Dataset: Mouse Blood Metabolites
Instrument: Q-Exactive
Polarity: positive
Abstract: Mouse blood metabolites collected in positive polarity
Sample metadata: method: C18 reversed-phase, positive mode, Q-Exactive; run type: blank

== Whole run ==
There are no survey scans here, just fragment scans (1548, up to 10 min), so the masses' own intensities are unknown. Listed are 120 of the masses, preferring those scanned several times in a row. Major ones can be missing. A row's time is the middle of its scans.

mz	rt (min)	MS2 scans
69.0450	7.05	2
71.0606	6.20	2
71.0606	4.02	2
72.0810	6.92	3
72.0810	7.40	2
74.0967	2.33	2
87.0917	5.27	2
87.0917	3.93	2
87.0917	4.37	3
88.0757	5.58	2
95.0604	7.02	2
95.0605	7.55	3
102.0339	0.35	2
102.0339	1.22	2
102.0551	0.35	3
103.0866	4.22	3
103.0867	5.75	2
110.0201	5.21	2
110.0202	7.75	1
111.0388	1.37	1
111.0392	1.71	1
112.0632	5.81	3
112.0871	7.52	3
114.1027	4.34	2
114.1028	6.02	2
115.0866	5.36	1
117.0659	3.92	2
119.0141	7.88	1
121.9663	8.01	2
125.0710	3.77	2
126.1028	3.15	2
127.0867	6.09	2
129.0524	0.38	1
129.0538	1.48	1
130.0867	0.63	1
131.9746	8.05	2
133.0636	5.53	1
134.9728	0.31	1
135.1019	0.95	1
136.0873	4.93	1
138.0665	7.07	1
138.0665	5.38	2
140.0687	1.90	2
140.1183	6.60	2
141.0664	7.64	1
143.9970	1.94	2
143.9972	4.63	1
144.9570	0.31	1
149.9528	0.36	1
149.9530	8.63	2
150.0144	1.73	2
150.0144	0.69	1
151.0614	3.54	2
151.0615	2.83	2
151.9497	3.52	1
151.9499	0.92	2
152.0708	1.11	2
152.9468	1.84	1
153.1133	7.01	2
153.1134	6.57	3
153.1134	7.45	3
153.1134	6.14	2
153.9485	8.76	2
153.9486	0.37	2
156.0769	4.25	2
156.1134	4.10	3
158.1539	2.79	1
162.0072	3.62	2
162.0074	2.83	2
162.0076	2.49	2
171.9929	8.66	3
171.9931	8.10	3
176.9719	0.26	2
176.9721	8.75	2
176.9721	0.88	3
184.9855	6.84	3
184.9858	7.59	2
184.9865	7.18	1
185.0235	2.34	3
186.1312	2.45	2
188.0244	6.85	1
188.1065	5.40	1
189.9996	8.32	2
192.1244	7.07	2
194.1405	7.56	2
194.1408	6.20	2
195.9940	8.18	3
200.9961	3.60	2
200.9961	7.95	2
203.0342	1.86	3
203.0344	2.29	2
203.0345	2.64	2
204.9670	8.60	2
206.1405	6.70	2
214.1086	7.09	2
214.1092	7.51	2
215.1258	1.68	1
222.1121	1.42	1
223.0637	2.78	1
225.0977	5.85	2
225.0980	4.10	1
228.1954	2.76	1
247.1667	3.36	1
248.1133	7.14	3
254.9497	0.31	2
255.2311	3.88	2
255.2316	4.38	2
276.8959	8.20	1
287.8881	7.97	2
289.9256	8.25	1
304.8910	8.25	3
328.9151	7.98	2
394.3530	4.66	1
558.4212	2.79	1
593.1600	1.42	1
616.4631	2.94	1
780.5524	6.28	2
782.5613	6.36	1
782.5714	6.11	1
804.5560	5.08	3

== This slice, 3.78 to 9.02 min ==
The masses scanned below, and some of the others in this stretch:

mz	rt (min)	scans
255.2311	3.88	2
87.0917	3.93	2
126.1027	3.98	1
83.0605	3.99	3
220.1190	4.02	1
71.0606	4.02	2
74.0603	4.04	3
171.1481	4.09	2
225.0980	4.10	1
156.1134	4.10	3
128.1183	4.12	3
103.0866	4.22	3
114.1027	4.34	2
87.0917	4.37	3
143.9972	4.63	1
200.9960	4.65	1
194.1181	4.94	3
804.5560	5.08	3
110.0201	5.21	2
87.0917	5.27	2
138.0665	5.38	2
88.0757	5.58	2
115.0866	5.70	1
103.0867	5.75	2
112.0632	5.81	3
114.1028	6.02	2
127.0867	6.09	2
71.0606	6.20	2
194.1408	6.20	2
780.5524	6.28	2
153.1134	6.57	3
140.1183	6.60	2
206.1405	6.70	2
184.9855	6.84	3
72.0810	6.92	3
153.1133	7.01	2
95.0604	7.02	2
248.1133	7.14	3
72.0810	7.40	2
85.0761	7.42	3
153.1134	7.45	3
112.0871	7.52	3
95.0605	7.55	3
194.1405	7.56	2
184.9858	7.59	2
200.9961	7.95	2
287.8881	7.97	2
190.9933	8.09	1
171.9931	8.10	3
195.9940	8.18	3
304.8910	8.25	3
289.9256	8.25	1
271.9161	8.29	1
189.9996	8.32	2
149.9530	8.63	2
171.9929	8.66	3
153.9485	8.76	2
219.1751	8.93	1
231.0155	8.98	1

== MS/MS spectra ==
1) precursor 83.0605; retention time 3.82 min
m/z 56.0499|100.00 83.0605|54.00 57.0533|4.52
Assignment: [M+H]+ of C4H6N2; best candidate, uncertain: Fomepizole, Cc1cn[nH]c1. Estimated probability 0.66.
Possible structures for C4H6N2 [M+H]+ (probability):
  0.66 Fomepizole, Cc1cn[nH]c1
  0.09 4-methylimidazole, Cc1cnc[nH]1
  0.25 not listed
Peak formulas, by exact mass:
  m/z 56.0499 C3H6N+ (loss of HCN)
  m/z 83.0605 precursor

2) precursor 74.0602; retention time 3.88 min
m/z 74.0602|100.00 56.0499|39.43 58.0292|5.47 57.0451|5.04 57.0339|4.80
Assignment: Ion C3H8NO+, likely [M+H]+ of C3H7NO; structure open. Estimated probability 0.96.
Possible structures for C3H7NO [M+H]+ (probability):
  0.42 Aminoacetone, CC(=O)CN
  0.06 Acetone oxime, CC(C)=NO
  0.03 N-Methylacetamide, CNC(C)=O
  0.03 3-Aminopropanal, NCCC=O
  0.46 not listed
Peak formulas, by exact mass:
  m/z 56.0499 C3H6N+ (loss of H2O)
  m/z 57.0339 C3H5O+ (loss of NH3)
  m/z 58.0292 C2H4NO+ (loss of CH4)
  m/z 74.0602 precursor

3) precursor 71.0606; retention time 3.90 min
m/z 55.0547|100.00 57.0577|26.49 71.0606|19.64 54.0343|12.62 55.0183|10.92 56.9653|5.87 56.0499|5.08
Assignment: Ion C3H7N2+, likely [M+H]+ of C3H6N2; structure open. Some main peaks are unassigned, so the spectrum may be mixed.

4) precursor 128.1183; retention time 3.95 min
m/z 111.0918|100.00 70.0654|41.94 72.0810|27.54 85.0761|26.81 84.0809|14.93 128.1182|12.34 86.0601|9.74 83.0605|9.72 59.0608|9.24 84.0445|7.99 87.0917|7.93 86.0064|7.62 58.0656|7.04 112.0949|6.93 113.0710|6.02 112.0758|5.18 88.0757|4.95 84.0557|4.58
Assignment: Ion formula C6H14N3+; adduct and structure open. This scan alone may not settle the call. Estimated probability 0.95.
Peak formulas, by exact mass:
  m/z 58.0656 C3H8N+ (loss of C3H6N2)
  m/z 59.0608 C2H7N2+ (loss of C4H7N)
  m/z 70.0654 C4H8N+ (loss of C2H6N2)
  m/z 72.0810 C4H10N+ (loss of C2H4N2)
  m/z 83.0605 C4H7N2+ (loss of C2H7N)
  m/z 84.0557 C3H6N3+ (loss of C3H8)
  m/z 84.0809 C5H10N+ (loss of CH4N2)
  m/z 85.0761 C4H9N2+ (loss of C2H5N)
  m/z 87.0917 C4H11N2+ (loss of C2H3N)
  m/z 111.0918 C6H11N2+ (loss of NH3)
  m/z 128.1182 precursor

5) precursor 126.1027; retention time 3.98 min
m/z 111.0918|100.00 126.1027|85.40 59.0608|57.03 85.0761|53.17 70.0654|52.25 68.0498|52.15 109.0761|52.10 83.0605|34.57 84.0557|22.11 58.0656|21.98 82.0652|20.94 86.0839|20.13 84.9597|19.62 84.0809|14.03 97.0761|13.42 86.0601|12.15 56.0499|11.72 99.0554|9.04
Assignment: Ion formula C6H12N3+; adduct and structure open. Estimated probability 1.00.
Peak formulas, by exact mass:
  m/z 56.0499 C3H6N+ (loss of C3H6N2)
  m/z 58.0656 C3H8N+ (loss of C3H4N2)
  m/z 59.0608 C2H7N2+ (loss of C4H5N)
  m/z 68.0498 C4H6N+ (loss of C2H6N2)
  m/z 70.0654 C4H8N+ (loss of C2H4N2)
  m/z 82.0652 C5H8N+ (loss of CH4N2)
  m/z 83.0605 C4H7N2+ (loss of C2H5N)
  m/z 84.0557 C3H6N3+ (loss of C3H6)
  m/z 84.0809 C5H10N+ (loss of CH2N2)
  m/z 85.0761 C4H9N2+ (loss of C2H3N)
  m/z 97.0761 C5H9N2+ (loss of CH3N)
  m/z 109.0761 C6H9N2+ (loss of NH3)
  m/z 126.1027 precursor

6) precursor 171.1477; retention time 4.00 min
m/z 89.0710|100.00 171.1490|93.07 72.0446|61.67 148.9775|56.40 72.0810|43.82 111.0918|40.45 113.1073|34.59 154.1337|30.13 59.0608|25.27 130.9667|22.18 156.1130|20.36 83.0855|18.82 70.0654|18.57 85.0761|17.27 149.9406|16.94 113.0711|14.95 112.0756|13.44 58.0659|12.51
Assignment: [M+H]+ of C9H18N2O; a weak lead is 3-Cyclohexyl-1,1-dimethylurea, CN(C)C(=O)NC1CCCCC1 or something close to it. This scan alone may not settle the call. Estimated probability 0.56.
Possible structures for C9H18N2O [M+H]+ (probability):
  0.45 3-Cyclohexyl-1,1-dimethylurea, CN(C)C(=O)NC1CCCCC1
  0.55 not listed
Peak formulas, by exact mass:
  m/z 58.0659 C3H8N+
  m/z 59.0608 C2H7N2+
  m/z 70.0654 C4H8N+
  m/z 72.0446 C3H6NO+ (loss of C6H13N)
  m/z 72.0810 C4H10N+ (loss of C5H9NO)
  m/z 83.0855 C6H11+ (loss of C3H8N2O)
  m/z 85.0761 C4H9N2+ (loss of C5H10O)
  m/z 89.0710 C3H9N2O+ (loss of C6H10)
  m/z 111.0918 C6H11N2+ (loss of C3H8O)
  m/z 112.0756 C6H10NO+ (loss of C3H9N)
  m/z 113.0711 C5H9N2O+ (loss of C4H10)
  m/z 113.1073 C6H13N2+ (loss of C3H6O)
  m/z 171.1490 precursor

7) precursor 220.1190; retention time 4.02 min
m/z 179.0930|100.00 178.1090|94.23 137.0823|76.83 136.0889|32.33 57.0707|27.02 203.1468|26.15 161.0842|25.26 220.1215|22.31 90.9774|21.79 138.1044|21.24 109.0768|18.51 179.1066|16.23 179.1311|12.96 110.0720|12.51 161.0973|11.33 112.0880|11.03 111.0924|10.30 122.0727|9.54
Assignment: Ion formula probably C10H14N5O+. Estimated probability 0.88.
Peak formulas, by exact mass:
  m/z 57.0707 C4H9+
  m/z 109.0768 C6H9N2+
  m/z 110.0720 C5H8N3+
  m/z 111.0924 C6H11N2+
  m/z 112.0880 C5H10N3+
  m/z 137.0823 C6H9N4+ (loss of C4H5NO)
  m/z 178.1090 C8H12N5+ (loss of C2H2O)
  m/z 179.0930 C8H11N4O+ (loss of C2H3N)
  m/z 220.1215 precursor

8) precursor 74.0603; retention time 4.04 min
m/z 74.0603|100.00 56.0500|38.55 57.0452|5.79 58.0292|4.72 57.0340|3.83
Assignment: Ion C3H8NO+, likely [M+H]+ of C3H7NO; structure open. Estimated probability 0.96.
Possible structures for C3H7NO [M+H]+ (probability):
  0.42 Aminoacetone, CC(=O)CN
  0.06 Acetone oxime, CC(C)=NO
  0.03 N-Methylacetamide, CNC(C)=O
  0.03 3-Aminopropanal, NCCC=O
  0.46 not listed
Peak formulas, by exact mass:
  m/z 56.0500 C3H6N+ (loss of H2O)
  m/z 57.0340 C3H5O+ (loss of NH3)
  m/z 58.0292 C2H4NO+ (loss of CH4)
  m/z 74.0603 precursor

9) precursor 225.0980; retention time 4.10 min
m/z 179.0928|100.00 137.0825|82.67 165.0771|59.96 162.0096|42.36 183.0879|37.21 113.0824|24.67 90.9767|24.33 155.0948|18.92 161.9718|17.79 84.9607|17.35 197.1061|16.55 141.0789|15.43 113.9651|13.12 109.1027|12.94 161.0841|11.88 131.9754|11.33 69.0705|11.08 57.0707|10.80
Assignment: Ion C9H13N4O3+, likely [M+H]+ of C9H12N4O3; structure open. Estimated probability 0.76.
Peak formulas, by exact mass:
  m/z 57.0707 C4H9+
  m/z 69.0705 C5H9+
  m/z 113.0824 C4H9N4+
  m/z 137.0825 C6H9N4+ (loss of C3H4O3)
  m/z 161.0841 C8H9N4+ (loss of CH2O2 + H2O)
  m/z 165.0771 C7H9N4O+ (loss of C2H4O2)
  m/z 179.0928 C8H11N4O+ (loss of CH2O2)
  m/z 183.0879 C7H11N4O2+ (loss of C2H2O)

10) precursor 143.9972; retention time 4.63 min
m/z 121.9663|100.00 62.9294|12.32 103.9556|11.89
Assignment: Likely inorganic or metal-containing ion. Estimated probability 0.80.

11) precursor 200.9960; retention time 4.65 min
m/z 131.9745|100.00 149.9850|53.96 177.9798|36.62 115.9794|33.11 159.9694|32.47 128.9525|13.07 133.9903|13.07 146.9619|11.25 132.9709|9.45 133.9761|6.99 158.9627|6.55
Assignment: Likely inorganic or metal-containing ion. Estimated probability 0.80.

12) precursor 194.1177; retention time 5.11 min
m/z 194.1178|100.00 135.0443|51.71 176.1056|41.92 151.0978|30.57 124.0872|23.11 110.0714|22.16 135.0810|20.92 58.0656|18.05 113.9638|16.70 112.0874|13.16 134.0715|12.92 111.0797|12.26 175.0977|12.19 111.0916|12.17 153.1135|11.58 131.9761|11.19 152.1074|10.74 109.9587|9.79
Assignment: Ion formula C11H16NO2+; adduct and structure open. This scan alone may not settle the call. Estimated probability 0.92.
Possible structures for C11H15NO2 [M+H]+ (probability):
  0.22 Methedrone, CNC(C)C(=O)c1ccc(OC)cc1
  0.04 2-amino-1-(4-methoxyphenyl)butan-1-one, CCC(N)C(=O)c1ccc(OC)cc1
  0.74 not listed
Peak formulas, by exact mass:
  m/z 58.0656 C3H8N+
  m/z 111.0797 C7H11O+ (loss of C4H5NO)
  m/z 135.0443 C8H7O2+ (loss of C3H9N)
  m/z 135.0810 C9H11O+ (loss of C2H5NO)
  m/z 152.1074 C9H14NO+ (loss of C2H2O)
  m/z 176.1056 C11H14NO+ (loss of H2O)
  m/z 194.1178 precursor

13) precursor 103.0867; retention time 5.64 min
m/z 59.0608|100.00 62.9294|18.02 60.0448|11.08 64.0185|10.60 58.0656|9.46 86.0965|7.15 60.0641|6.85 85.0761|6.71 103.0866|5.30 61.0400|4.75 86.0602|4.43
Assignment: Ion C4H11N2O+, likely [M+H]+ of C4H10N2O; structure open. Estimated probability 0.84.
Peak formulas, by exact mass:
  m/z 58.0656 C3H8N+ (loss of CH3NO)
  m/z 59.0608 C2H7N2+ (loss of C2H4O)
  m/z 60.0448 C2H6NO+ (loss of C2H5N)
  m/z 85.0761 C4H9N2+ (loss of H2O)
  m/z 86.0602 C4H8NO+ (loss of NH3)
  m/z 103.0866 precursor

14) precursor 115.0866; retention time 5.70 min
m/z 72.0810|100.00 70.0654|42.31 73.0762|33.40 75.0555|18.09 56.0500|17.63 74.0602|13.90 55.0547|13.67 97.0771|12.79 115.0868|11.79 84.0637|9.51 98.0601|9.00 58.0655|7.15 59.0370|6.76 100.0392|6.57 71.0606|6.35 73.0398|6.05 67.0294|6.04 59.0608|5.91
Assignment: Ion C5H11N2O+, likely [M+H]+ of C5H10N2O; structure open. Estimated probability 0.89.
Peak formulas, by exact mass:
  m/z 55.0547 C4H7+ (loss of CH4N2O)
  m/z 56.0500 C3H6N+ (loss of C2H5NO)
  m/z 58.0655 C3H8N+ (loss of C2H3NO)
  m/z 59.0608 C2H7N2+ (loss of C3H4O)
  m/z 67.0294 C3H3N2+
  m/z 70.0654 C4H8N+ (loss of CH3NO)
  m/z 71.0606 C3H7N2+ (loss of C2H4O)
  m/z 72.0810 C4H10N+ (loss of HNCO)
  m/z 73.0398 C2H5N2O+ (loss of C3H6)
  m/z 73.0762 C3H9N2+ (loss of C2H2O)
  m/z 74.0602 C3H8NO+ (loss of C2H3N)
  m/z 75.0555 C2H7N2O+ (loss of C3H4)
  m/z 97.0771 C5H9N2+ (loss of H2O)
  m/z 98.0601 C5H8NO+ (loss of NH3)
  m/z 115.0868 precursor

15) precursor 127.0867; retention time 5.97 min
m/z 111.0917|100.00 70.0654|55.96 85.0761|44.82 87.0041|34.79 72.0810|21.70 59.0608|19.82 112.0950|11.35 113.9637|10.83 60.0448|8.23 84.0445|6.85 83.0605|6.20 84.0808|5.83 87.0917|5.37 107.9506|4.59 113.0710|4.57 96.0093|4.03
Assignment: Ion formula C6H11N2O+; adduct and structure open.

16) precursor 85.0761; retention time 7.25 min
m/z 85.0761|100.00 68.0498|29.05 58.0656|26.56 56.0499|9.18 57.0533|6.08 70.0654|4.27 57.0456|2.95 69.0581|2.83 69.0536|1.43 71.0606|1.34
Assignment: Ion C4H9N2+, likely [M+H]+ of C4H8N2; structure open. Estimated probability 0.86.
Peak formulas, by exact mass:
  m/z 56.0499 C3H6N+ (loss of CH3N)
  m/z 57.0456 C2H5N2+ (loss of C2H4)
  m/z 58.0656 C3H8N+ (loss of HCN)
  m/z 68.0498 C4H6N+ (loss of NH3)
  m/z 71.0606 C3H7N2+ (loss of CH2)
  m/z 85.0761 precursor

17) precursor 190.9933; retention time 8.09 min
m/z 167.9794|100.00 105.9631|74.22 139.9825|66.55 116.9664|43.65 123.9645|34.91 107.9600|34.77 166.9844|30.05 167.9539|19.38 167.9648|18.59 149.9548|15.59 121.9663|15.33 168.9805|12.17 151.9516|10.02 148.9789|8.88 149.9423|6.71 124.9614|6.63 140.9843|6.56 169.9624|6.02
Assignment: Likely inorganic or metal-containing ion. Estimated probability 0.80.

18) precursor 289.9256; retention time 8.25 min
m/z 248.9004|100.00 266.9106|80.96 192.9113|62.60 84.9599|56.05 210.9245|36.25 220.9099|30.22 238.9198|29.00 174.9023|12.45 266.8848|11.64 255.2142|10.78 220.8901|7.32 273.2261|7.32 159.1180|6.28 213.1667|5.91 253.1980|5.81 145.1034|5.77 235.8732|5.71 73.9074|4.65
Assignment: Likely inorganic or metal-containing ion. Estimated probability 0.80.

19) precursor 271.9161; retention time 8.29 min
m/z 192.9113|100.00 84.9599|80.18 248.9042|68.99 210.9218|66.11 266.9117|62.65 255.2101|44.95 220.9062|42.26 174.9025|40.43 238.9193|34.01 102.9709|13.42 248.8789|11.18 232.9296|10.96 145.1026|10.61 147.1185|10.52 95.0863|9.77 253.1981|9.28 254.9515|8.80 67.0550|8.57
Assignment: Likely inorganic or metal-containing ion. Estimated probability 0.80.

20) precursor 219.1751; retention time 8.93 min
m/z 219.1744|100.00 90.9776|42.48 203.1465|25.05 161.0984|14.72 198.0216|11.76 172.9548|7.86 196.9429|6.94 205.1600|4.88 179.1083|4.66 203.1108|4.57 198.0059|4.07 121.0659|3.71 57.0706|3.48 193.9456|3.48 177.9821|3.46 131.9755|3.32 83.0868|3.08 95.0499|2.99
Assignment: Ion C15H23O+, likely [M+H]+ of C15H22O; structure open.

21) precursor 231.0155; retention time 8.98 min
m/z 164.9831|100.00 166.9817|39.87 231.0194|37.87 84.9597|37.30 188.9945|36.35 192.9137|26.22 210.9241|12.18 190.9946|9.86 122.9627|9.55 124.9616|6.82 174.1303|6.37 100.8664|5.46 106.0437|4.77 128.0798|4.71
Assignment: Likely inorganic or metal-containing ion. Estimated probability 0.80.

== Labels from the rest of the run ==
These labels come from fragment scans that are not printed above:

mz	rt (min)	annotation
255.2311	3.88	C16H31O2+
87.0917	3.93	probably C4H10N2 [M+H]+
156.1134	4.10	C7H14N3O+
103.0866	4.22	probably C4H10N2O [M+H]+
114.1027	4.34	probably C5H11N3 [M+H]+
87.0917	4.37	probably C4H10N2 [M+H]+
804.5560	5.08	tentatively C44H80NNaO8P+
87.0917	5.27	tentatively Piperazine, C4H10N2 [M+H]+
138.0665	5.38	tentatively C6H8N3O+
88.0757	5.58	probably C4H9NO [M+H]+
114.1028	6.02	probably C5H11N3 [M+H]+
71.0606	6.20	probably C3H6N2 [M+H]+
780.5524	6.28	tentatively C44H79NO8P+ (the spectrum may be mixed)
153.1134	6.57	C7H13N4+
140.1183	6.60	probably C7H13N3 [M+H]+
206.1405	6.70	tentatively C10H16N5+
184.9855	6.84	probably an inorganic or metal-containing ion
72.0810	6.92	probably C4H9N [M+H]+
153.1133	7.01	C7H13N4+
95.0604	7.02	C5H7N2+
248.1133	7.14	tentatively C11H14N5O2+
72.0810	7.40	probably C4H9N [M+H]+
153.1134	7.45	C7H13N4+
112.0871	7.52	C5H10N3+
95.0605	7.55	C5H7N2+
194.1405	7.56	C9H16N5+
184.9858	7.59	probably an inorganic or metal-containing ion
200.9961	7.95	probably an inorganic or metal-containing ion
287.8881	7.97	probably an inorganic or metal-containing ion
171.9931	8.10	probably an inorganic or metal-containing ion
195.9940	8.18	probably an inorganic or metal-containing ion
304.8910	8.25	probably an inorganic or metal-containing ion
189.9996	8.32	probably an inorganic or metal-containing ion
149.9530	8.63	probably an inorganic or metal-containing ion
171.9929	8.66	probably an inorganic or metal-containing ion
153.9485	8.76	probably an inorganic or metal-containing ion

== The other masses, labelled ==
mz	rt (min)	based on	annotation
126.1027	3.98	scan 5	C6H12N3+
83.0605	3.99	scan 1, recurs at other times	tentatively Fomepizole, C4H6N2 [M+H]+ (perhaps background, or a peak's tail)
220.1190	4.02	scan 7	tentatively C10H14N5O+
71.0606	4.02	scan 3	probably C3H6N2 [M+H]+ (the spectrum may be mixed)
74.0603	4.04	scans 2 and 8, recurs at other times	probably C3H7NO [M+H]+ (perhaps background, or a peak's tail)
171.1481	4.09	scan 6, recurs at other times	tentatively 3-Cyclohexyl-1,1-dimethylurea or an isomer, C9H18N2O [M+H]+ (perhaps background, or a peak's tail)
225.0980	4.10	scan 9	probably C9H12N4O3 [M+H]+
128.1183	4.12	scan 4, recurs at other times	probably C6H14N3+ (perhaps background, or a peak's tail)
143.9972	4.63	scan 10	probably an inorganic or metal-containing ion
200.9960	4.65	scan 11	probably an inorganic or metal-containing ion
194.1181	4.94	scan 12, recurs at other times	probably C11H16NO2+ (perhaps background, or a peak's tail)
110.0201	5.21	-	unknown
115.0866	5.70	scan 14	probably C5H10N2O [M+H]+
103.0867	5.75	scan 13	probably C4H10N2O [M+H]+
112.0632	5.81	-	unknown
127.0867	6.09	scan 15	probably C6H11N2O+
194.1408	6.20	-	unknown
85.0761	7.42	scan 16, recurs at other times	probably C4H8N2 [M+H]+ (perhaps background, or a peak's tail)
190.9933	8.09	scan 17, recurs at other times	probably an inorganic or metal-containing ion (perhaps background, or a peak's tail)
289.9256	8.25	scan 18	probably an inorganic or metal-containing ion
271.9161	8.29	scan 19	probably an inorganic or metal-containing ion
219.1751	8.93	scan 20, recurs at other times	probably C15H22O [M+H]+ (perhaps background, or a peak's tail)
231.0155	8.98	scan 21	probably an inorganic or metal-containing ion